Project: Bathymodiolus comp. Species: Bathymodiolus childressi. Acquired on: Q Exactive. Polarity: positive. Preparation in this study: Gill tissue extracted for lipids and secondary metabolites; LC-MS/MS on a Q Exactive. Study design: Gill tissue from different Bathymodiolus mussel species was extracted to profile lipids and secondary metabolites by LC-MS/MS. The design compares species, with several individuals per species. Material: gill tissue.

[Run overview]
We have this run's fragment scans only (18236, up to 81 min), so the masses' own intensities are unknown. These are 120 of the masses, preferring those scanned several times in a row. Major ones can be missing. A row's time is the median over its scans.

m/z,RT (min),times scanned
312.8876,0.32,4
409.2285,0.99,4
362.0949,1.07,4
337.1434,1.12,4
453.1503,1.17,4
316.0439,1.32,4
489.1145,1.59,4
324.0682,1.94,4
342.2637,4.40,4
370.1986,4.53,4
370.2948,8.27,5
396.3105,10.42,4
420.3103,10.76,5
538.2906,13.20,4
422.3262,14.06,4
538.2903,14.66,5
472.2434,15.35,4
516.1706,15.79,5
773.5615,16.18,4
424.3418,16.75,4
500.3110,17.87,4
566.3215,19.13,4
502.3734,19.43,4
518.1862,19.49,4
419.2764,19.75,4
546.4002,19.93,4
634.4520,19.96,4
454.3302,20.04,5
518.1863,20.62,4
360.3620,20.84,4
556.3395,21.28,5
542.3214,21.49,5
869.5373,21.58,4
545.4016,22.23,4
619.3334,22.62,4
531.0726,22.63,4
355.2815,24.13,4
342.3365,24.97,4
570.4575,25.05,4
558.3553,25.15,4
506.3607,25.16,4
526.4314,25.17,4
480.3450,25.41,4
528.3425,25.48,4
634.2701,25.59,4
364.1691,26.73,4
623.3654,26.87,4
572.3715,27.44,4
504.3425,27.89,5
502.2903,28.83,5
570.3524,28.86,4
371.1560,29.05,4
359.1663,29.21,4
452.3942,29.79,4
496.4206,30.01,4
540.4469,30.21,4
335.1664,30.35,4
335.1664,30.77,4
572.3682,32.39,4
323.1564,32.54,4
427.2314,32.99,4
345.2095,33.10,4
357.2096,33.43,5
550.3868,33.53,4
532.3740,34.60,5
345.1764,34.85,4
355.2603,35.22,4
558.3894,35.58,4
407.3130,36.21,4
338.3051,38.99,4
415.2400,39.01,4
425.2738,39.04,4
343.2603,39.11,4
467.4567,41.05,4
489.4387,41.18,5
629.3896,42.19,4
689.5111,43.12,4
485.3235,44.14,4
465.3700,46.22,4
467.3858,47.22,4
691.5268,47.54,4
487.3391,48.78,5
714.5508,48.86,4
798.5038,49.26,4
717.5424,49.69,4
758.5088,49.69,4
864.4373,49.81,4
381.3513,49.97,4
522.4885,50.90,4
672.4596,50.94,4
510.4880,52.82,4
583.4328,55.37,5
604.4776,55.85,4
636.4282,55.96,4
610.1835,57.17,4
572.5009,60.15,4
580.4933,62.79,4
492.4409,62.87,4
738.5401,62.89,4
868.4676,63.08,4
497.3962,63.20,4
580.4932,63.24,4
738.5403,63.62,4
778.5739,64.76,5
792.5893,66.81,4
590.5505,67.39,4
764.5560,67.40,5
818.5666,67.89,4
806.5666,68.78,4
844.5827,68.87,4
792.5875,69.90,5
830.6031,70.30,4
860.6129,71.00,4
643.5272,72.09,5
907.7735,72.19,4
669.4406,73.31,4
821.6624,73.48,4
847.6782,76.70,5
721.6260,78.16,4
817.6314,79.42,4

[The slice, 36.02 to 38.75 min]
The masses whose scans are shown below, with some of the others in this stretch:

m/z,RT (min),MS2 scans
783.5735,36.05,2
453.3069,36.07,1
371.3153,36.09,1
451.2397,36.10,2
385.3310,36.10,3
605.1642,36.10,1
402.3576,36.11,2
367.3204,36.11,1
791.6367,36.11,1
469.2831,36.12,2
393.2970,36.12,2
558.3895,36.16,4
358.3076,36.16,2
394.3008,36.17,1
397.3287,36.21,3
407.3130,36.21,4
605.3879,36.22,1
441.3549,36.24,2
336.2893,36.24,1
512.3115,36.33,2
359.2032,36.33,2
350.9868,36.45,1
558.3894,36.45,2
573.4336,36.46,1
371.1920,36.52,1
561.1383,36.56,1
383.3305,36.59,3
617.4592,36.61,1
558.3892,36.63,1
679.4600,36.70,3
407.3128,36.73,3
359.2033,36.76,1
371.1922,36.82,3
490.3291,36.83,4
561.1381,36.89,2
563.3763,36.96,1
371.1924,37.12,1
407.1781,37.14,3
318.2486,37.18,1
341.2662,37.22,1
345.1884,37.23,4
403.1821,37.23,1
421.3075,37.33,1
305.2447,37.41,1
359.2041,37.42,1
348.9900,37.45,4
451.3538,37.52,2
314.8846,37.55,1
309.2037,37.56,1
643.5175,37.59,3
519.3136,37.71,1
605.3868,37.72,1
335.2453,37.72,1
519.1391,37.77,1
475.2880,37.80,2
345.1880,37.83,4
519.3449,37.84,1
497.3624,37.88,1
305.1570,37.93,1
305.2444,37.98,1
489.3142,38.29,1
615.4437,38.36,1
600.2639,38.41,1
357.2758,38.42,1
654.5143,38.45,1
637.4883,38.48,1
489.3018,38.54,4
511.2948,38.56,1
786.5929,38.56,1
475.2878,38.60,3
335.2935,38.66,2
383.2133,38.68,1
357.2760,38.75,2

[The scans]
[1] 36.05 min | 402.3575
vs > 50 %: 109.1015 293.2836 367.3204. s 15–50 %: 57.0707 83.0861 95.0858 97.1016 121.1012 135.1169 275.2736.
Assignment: Composition C23H48NO4+; not identified further. Likely class: Glycerolipids.
Annotated peaks: m/z 57.0707 C4H9+ | m/z 83.0861 C6H11+ | m/z 95.0858 C7H11+ | m/z 97.1016 C7H13+ | m/z 109.1015 C8H13+ | m/z 121.1012 C9H13+ | m/z 135.1169 C10H15+ | m/z 275.2736 C20H35+

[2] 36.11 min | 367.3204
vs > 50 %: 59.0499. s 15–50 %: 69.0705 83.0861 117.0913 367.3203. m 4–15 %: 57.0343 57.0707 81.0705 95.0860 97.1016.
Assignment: Tentatively the lipid MG 20:1 (C23H44O4, [M+H-H2O]+).
Annotated peaks: m/z 57.0343 C3H5O+ | m/z 57.0707 C4H9+ | m/z 59.0499 C3H7O+ | m/z 69.0705 C5H9+ | m/z 81.0705 C6H9+ | m/z 83.0861 C6H11+ | m/z 95.0860 C7H11+ | m/z 97.1016 C7H13+ | m/z 117.0913 C6H13O2+ | m/z 367.3203 C23H43O3+ precursor

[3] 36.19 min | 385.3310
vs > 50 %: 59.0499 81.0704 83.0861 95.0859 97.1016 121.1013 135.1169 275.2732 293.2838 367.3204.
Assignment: Comes out with scan 2, and together they fit one molecule, C23H44O4, as [M+H-H2O]+ there and [M+H]+ here. [M+H]+ of MG 20:1, C23H44O4.
Annotated peaks: m/z 59.0499 C3H7O+ | m/z 81.0704 C6H9+ | m/z 83.0861 C6H11+ | m/z 95.0859 C7H11+ | m/z 97.1016 C7H13+ | m/z 121.1013 C9H13+ | m/z 135.1169 C10H15+ | m/z 275.2732 C20H35+ | m/z 293.2838 C20H37O+ loss of C3H8O3

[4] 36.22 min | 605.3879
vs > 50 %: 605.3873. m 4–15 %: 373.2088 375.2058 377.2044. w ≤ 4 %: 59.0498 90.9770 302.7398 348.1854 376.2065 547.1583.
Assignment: Low-mass fragments fit 59.0498 C3H7O+. No formula scored well. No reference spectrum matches.

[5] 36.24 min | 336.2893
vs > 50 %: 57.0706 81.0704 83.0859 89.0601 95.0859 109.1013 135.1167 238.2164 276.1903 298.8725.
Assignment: Tentative composition C21H38NO2+.
Annotated peaks: m/z 57.0706 C4H9+ | m/z 81.0704 C6H9+ | m/z 83.0859 C6H11+ | m/z 95.0859 C7H11+ | m/z 109.1013 C8H13+ | m/z 135.1167 C10H15+ | m/z 238.2164 C15H28NO+ loss of C6H10O

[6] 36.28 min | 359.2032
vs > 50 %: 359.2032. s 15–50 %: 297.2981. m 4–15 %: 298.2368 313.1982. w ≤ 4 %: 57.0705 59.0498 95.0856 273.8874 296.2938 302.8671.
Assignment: Losses from the precursor: CH2O2 to 313.1982. Low-mass fragments fit 95.0856 C7H11+, 59.0498 C3H7O+, 57.0705 C4H9+. No formula scored well. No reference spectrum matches.

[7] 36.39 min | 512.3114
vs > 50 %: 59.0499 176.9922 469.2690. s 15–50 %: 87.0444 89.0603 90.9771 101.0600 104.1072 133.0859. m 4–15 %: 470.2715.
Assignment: Likely formula C25H48NO6P ([M+Na]+, ion C25H48NNaO6P+). Likely class: Glycerophospholipids.
Candidates for C25H48NO6P [M+Na]+, with the chance of each: CCCCCCCCC=CCCCCCCCCC#COCC(O)COP(=O)(O)OCCN 57% | not listed 43%
Annotated peaks: m/z 59.0499 C3H7O+ | m/z 87.0444 C4H7O2+ | m/z 101.0600 C5H9O2+ | m/z 104.1072 C5H14NO+ | m/z 176.9922 C3H7NaO5P+ | m/z 469.2690 C23H43NaO6P+ loss of C2H5N

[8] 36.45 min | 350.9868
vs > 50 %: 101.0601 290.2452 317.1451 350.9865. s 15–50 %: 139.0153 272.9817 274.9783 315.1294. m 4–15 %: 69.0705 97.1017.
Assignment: Low-mass fragments fit 101.0601 C5H9O2+, 97.1017 C7H13+, 69.0705 C5H9+. No formula scored well. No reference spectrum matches.

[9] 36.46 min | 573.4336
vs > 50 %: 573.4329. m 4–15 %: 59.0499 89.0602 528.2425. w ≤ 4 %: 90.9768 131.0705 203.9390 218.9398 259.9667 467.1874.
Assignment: Tentative composition C30H62NaO8+. Another ion of the same compound would help confirm this.

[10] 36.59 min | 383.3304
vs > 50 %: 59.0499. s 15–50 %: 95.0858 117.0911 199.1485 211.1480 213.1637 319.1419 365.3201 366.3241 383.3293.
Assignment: Composition C27H43O+; not identified further.
Candidates for C27H42O [M+H]+, with the chance of each: CC(C)CCCC(C)C1CC=C2C3=C(CCC21C)C1(C)CCC(O)CC1=CC3 15% | not listed 85%
Annotated peaks: m/z 59.0499 C3H7O+ | m/z 95.0858 C7H11+ | m/z 199.1485 C15H19+ loss of C12H24O | m/z 211.1480 C16H19+ loss of C11H24O | m/z 213.1637 C16H21+ loss of C11H22O | m/z 365.3201 C27H41+ loss of H2O | m/z 383.3293 C27H43O+ precursor

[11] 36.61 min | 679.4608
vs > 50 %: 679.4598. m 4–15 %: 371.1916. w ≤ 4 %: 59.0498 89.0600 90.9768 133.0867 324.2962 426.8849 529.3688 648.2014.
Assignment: [M+Na]+ of C33H68O12; best candidate, uncertain: PPG (11), CC(O)COC(C)COC(C)COC(C)COC(C)COC(C)COC(C)COC(C)COC(C)COC(C)COC(C)CO. Likely class: Organooxygen compounds. Another ion of the same compound would help confirm this.
Annotated peaks: m/z 59.0498 C3H7O+ | m/z 89.0600 C4H9O2+ | m/z 133.0867 C6H13O3+ | m/z 371.1916 C15H31O10+ | m/z 679.4598 C33H68NaO12+ precursor

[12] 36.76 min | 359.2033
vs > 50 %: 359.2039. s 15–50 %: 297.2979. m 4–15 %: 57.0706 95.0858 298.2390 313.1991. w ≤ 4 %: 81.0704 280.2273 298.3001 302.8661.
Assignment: Losses from the precursor: CH2O2 to 313.1991. Low-mass fragments fit 95.0858 C7H11+, 81.0704 C6H9+. No formula scored well. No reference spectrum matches.

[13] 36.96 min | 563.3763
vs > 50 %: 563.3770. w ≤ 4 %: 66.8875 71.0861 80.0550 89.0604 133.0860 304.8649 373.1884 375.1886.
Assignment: Composition C27H56NaO10+; not identified further. Another ion of the same compound would help confirm this.

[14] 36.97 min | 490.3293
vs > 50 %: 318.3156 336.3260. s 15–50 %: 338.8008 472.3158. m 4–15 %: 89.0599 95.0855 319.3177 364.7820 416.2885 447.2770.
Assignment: Tentatively the lipid LPE O-20:3 (C25H48NO6P, [M+H]+).
Annotated peaks: m/z 95.0855 C7H11+ | m/z 318.3156 C22H40N+ loss of C3H9O6P | m/z 336.3260 C22H42NO+ loss of C3H7O5P

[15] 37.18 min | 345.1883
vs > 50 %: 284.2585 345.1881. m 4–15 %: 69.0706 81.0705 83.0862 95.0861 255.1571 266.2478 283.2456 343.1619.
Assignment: Low-mass fragments fit 95.0861 C7H11+, 83.0862 C6H11+, 81.0705 C6H9+, 69.0706 C5H9+. No formula scored well. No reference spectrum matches.

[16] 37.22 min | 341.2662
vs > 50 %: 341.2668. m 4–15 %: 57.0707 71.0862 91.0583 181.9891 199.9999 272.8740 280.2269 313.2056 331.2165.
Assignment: Low-mass fragments fit 71.0862 C5H11+. No formula scored well. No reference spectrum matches.

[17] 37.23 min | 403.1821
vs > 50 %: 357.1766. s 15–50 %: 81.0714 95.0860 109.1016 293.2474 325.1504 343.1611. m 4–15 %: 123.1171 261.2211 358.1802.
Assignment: Losses from the precursor: C2H4O2 to 343.1611. Low-mass fragments fit 123.1171 C9H15+, 109.1016 C8H13+, 95.0860 C7H11+. Ranked ion formulas (unconfirmed): C15H31O12+, score 0.19. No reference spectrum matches.

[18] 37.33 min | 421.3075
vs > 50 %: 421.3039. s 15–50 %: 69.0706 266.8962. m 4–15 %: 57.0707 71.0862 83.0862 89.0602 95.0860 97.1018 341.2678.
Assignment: Low-mass fragments fit 97.1018 C7H13+, 95.0860 C7H11+, 89.0602 C4H9O2+, 83.0862 C6H11+, 71.0862 C5H11+, 69.0706 C5H9+. Commonly read as 89.0602 (polyethylene glycol unit), though other structures fit. No formula scored well. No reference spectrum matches.

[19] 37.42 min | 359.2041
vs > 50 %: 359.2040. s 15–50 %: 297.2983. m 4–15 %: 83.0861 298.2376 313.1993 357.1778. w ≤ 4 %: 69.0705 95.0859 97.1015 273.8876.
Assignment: Losses from the precursor: CH2O2 to 313.1993. Low-mass fragments fit 97.1015 C7H13+, 95.0859 C7H11+, 83.0861 C6H11+, 69.0705 C5H9+. No formula scored well. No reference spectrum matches.

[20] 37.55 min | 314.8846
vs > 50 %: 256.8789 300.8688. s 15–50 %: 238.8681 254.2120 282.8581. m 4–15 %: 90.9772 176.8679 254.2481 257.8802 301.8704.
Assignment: Likely inorganic or metal-containing ion.

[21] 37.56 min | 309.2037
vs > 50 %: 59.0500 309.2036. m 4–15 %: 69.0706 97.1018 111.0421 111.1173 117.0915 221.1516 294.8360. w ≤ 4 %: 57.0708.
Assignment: Tentatively 2,2,4-Trimethyl-1,3-pentadienol diisobutyrate, CC(C)C(=O)OCC(C)(C)C(OC(=O)C(C)C)C(C)C or a related isomer (C16H30O4, [M+Na]+).
Candidates for C16H30O4 [M+Na]+, with the chance of each: 2,2,4-Trimethyl-1,3-pentadienol diisobutyrate, CC(C)C(=O)OCC(C)(C)C(OC(=O)C(C)C)C(C)C 30% | not listed 70%
Annotated peaks: m/z 57.0708 C4H9+ | m/z 59.0500 C3H7O+ | m/z 69.0706 C5H9+ | m/z 97.1018 C7H13+ | m/z 111.0421 C4H8NaO2+ loss of C12H22O2 | m/z 111.1173 C8H15+ loss of C8H15NaO4 | m/z 117.0915 C6H13O2+ loss of C10H17NaO2 | m/z 221.1516 C12H22NaO2+ loss of C4H8O2 | m/z 309.2036 C16H30NaO4+ precursor

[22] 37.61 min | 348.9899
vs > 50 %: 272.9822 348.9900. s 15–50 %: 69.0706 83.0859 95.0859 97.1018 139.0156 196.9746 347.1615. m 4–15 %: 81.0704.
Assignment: Likely formula C9H18Cl3O4P ([M+Na]+, ion C9H18Cl3NaO4P+).
Candidates for C9H18Cl3O4P [M+Na]+, with the chance of each: Tris(1-chloro-2-propyl)phosphate, CC(CCl)OP(=O)(OC(C)CCl)OC(C)CCl 10% | Tris(3-chloropropyl) phosphate, O=P(OCCCCl)(OCCCCl)OCCCCl 3% | not listed 87%
Annotated peaks: m/z 69.0706 C5H9+ | m/z 81.0704 C6H9+ | m/z 83.0859 C6H11+ | m/z 95.0859 C7H11+ | m/z 97.1018 C7H13+ | m/z 348.9900 C9H18Cl3NaO4P+ precursor

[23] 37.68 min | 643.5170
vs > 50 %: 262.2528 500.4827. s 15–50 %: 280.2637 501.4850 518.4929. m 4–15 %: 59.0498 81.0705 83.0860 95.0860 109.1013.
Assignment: Tentatively CCCCCCCCCC=CCCC=CC(O)C(COP(=O)(O)CCN)NC(=O)CCCCCCCCCCCCCCC or a related isomer (C36H71N2O5P, [M+H]+).
Candidates for C36H71N2O5P [M+H]+, with the chance of each: CCCCCCCCCC=CCCC=CC(O)C(COP(=O)(O)CCN)NC(=O)CCCCCCCCCCCCCCC 38% | not listed 62%
Annotated peaks: m/z 59.0498 C3H7O+ | m/z 81.0705 C6H9+ | m/z 83.0860 C6H11+ | m/z 95.0860 C7H11+ | m/z 109.1013 C8H13+ | m/z 262.2528 C18H32N+ | m/z 280.2637 C18H34NO+ | m/z 500.4827 C34H62NO+ | m/z 518.4929 C34H64NO2+ loss of C2H8NO3P

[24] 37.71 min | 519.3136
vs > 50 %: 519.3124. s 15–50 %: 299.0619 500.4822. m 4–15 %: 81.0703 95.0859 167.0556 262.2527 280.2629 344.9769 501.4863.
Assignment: Likely siloxane background ion. A better scan would help confirm this.

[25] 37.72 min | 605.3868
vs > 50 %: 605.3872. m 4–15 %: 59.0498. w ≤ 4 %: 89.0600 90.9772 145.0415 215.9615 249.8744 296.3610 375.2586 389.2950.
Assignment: Low-mass fragments fit 89.0600 C4H9O2+, 59.0498 C3H7O+. Commonly read as 89.0600 (polyethylene glycol unit), though other structures fit. No formula scored well. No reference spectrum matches.

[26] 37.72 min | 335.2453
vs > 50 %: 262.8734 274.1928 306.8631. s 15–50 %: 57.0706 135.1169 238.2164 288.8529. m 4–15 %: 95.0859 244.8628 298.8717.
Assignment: Low-mass fragments fit 135.1169 C10H15+, 95.0859 C7H11+. No formula scored well. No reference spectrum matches.

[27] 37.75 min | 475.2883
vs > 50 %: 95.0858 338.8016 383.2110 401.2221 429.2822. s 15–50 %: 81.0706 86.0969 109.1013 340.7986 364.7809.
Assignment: Low-mass fragments fit 109.1013 C8H13+, 95.0858 C7H11+, 86.0969 C5H12N+, 81.0706 C6H9+. Commonly read as 86.0969 (leucine or isoleucine immonium), though other structures fit. No formula scored well. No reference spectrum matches.

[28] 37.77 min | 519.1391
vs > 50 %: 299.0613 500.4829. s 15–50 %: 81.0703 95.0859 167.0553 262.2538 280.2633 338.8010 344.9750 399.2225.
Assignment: Likely metal adduct ion.

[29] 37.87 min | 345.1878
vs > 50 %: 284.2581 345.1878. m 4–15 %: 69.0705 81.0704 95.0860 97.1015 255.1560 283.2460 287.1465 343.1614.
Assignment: Low-mass fragments fit 97.1015 C7H13+, 95.0860 C7H11+, 81.0704 C6H9+, 69.0705 C5H9+. No formula scored well. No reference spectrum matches.

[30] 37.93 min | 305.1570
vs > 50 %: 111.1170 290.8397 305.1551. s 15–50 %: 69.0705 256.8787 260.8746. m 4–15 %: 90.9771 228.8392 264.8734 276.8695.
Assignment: Low-mass fragments fit 111.1170 C8H15+, 69.0705 C5H9+. No formula scored well. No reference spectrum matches.

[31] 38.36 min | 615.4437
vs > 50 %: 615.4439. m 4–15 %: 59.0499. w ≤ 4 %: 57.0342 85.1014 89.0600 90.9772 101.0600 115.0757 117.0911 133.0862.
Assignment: Low-mass fragments fit 133.0862 C6H13O3+, 117.0911 C6H13O2+, 115.0757 C6H11O2+, 101.0600 C5H9O2+, 89.0600 C4H9O2+, 85.1014 C6H13+, 57.0342 C3H5O+. Commonly read as 89.0600 (polyethylene glycol unit), though other structures fit. No formula scored well. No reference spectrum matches.

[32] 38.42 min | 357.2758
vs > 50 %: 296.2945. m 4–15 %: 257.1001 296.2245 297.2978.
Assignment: Composition C22H38NaO2+; not identified further. Another ion of the same compound would help confirm this. Some main peaks are unassigned, so the spectrum may be mixed.

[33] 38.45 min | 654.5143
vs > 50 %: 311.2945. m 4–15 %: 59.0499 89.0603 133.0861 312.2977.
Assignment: Likely CCCCCCCCCCCCCCCCCC(=O)OCCOCCOCCOCCOCCOCCOCCOCCO or a close isomer (C34H68O10, [M+NH4]+). Likely class: Fatty Acyls.
Annotated peaks: m/z 59.0499 C3H7O+ | m/z 311.2945 C20H39O2+

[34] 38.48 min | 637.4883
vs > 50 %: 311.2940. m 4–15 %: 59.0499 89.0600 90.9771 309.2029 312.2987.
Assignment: Elutes with scan 33, and together they fit one molecule, C34H68O10, as [M+NH4]+ there and [M+H]+ here. That would make the ion C34H69O10+.

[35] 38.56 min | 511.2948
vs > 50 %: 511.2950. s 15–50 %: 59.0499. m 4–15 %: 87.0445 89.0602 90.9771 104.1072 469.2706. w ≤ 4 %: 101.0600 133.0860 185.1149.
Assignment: Tentative composition C29H45NaO4P+. Another ion of the same compound would help confirm this.

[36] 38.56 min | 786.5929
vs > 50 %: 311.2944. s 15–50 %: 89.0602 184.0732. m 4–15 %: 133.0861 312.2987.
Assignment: Tentatively CCCCCCCCCCCCCCCCCC(=O)OCCOCCOCCOCCOCCOCCOCCOCCOCCOCCOCCO or a related isomer (C40H80O13, [M+NH4]+).
Annotated peaks: m/z 89.0602 C4H9O2+ | m/z 133.0861 C6H13O3+ | m/z 311.2944 C20H39O2+

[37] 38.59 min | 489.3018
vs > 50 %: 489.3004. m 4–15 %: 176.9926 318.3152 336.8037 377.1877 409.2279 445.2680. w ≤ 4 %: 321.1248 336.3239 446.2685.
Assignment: No formula scored well. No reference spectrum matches.

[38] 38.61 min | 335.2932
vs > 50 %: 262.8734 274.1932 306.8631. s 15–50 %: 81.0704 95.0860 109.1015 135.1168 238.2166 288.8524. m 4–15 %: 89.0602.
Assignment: Tentative composition C22H39O2+. A better scan would help confirm this. Some main peaks are unassigned, so the spectrum may be mixed.

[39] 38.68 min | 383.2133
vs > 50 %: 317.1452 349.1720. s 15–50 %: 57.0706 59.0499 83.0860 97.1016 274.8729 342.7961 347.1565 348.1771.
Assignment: Losses from the precursor: H2O + NH3 to 348.1771. Low-mass fragments fit 97.1016 C7H13+, 83.0860 C6H11+, 57.0706 C4H9+. No formula scored well. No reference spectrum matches.

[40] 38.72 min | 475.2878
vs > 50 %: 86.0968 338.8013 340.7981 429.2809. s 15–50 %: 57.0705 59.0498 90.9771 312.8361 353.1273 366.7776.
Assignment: Low-mass fragments fit 86.0968 C5H12N+, 59.0498 C3H7O+, 57.0705 C4H9+. Commonly read as 86.0968 (leucine or isoleucine immonium), though other structures fit. No formula scored well. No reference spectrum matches.

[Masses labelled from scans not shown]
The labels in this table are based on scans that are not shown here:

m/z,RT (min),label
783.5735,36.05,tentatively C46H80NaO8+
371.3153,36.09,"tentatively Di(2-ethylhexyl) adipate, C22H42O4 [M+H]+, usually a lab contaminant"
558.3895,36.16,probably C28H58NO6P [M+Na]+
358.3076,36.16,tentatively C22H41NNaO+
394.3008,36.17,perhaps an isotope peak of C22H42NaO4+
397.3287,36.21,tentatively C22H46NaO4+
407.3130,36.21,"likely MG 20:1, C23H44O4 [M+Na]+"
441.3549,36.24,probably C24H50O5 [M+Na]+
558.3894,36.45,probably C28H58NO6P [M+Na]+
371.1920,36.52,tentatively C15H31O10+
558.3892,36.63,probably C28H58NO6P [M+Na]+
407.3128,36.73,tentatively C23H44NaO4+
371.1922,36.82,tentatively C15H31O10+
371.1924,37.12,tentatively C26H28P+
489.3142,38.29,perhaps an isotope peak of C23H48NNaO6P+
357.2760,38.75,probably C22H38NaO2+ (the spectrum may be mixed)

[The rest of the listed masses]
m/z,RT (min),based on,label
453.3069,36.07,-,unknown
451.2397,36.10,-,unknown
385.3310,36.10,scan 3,"MG 20:1, C23H44O4 [M+H]+"
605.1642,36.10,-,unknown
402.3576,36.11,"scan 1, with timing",probably [M+NH4]+ of the molecule that gives 385.3310 (MG 20:1)
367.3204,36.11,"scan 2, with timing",probably [M+H-H2O]+ of the molecule that gives 385.3310 (MG 20:1)
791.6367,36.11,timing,probably [2M+Na]+ of the molecule that gives 385.3310 (MG 20:1)
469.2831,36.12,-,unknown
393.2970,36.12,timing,"probably [M+Na]+ of the molecule that gives 371.3153 (tentatively Di(2-ethylhexyl) adipate), usually a lab contaminant"
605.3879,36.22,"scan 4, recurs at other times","unknown (perhaps background, or a peak's tail)"
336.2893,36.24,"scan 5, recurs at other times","tentatively C21H38NO2+ (perhaps background, or a peak's tail)"
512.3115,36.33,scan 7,probably C25H48NO6P [M+Na]+
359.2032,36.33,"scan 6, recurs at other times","unknown (perhaps background, or a peak's tail)"
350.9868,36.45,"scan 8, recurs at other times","unknown (perhaps background, or a peak's tail)"
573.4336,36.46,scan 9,tentatively C30H62NaO8+
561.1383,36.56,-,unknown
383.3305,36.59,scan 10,C27H43O+
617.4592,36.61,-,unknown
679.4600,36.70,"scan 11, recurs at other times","tentatively PPG (11), C33H68O12 [M+Na]+, usually a lab contaminant (perhaps background, or a peak's tail)"
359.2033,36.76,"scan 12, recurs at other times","unknown (perhaps background, or a peak's tail)"
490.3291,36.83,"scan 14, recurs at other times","tentatively LPE O-20:3, C25H48NO6P [M+H]+ (perhaps background, or a peak's tail)"
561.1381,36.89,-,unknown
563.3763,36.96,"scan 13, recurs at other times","probably C27H56NaO10+ (perhaps background, or a peak's tail)"
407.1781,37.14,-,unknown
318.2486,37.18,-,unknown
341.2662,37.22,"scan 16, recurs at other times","unknown (perhaps background, or a peak's tail)"
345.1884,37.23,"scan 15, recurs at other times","unknown (perhaps background, or a peak's tail)"
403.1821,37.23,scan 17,unknown
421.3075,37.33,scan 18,unknown
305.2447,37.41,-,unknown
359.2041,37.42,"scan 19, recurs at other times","unknown (perhaps background, or a peak's tail)"
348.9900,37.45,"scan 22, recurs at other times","probably C9H18Cl3O4P [M+Na]+ (perhaps background, or a peak's tail)"
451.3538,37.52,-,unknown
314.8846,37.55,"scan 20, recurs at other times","probably an inorganic or metal-containing ion (perhaps background, or a peak's tail)"
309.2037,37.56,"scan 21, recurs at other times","tentatively 2,2,4-Trimethyl-1,3-pentadienol diisobutyrate or an isomer, C16H30O4 [M+Na]+, usually a lab contaminant (perhaps background, or a peak's tail)"
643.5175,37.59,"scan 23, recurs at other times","tentatively CCCCCCCCCC=CCCC=CC(O)C(COP(=O)(O)CCN)NC(=O)CCCCCCCCCCCCCCC or an isomer, C36H71N2O5P [M+H]+ (perhaps background, or a peak's tail)"
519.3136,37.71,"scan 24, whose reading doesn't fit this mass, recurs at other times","unknown (perhaps background, or a peak's tail)"
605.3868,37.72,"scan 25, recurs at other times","unknown (perhaps background, or a peak's tail)"
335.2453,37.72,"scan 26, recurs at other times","unknown (perhaps background, or a peak's tail)"
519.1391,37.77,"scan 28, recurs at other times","probably a metal adduct ion (perhaps background, or a peak's tail)"
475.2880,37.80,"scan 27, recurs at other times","unknown (perhaps background, or a peak's tail)"
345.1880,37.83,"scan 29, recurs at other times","unknown (perhaps background, or a peak's tail)"
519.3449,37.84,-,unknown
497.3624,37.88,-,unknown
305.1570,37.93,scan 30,unknown
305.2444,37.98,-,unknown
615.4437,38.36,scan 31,unknown
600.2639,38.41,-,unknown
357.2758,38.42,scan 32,probably C22H38NaO2+ (the spectrum may be mixed)
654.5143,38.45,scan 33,"likely CCCCCCCCCCCCCCCCCC(=O)OCCOCCOCCOCCOCCOCCOCCOCCO or an isomer, C34H68O10 [M+NH4]+, usually a lab contaminant"
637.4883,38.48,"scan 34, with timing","probably [M+H]+ of the molecule that gives 654.5143 (C34H68O10), usually a lab contaminant"
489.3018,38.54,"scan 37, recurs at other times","unknown (perhaps background, or a peak's tail)"
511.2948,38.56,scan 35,tentatively C29H45NaO4P+
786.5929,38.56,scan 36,"tentatively CCCCCCCCCCCCCCCCCC(=O)OCCOCCOCCOCCOCCOCCOCCOCCOCCOCCOCCO or an isomer, C40H80O13 [M+NH4]+, usually a lab contaminant"
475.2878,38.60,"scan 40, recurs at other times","unknown (perhaps background, or a peak's tail)"
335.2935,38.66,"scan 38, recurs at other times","tentatively C22H39O2+ (the spectrum may be mixed) (perhaps background, or a peak's tail)"
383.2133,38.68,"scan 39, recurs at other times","unknown (perhaps background, or a peak's tail)"

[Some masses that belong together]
- At 36.09 min, 2 masses probably come from one molecule, tentatively Di(2-ethylhexyl) adipate (C22H42O4), usually a lab contaminant: 371.3153 [M+H]+ and 393.2970 [M+Na]+.
- At 36.10 min, 4 masses probably come from one molecule, MG 20:1 (C23H44O4): 385.3310 [M+H]+, 402.3576 [M+NH4]+, 367.3204 [M+H-H2O]+ and 791.6367 [2M+Na]+.
- At 38.45 min, 2 masses probably come from one molecule, likely CCCCCCCCCCCCCCCCCC(=O)OCCOCCOCCOCCOCCOCCOCCOCCO or an isomer (C34H68O10), usually a lab contaminant: 654.5143 [M+NH4]+ and 637.4883 [M+H]+.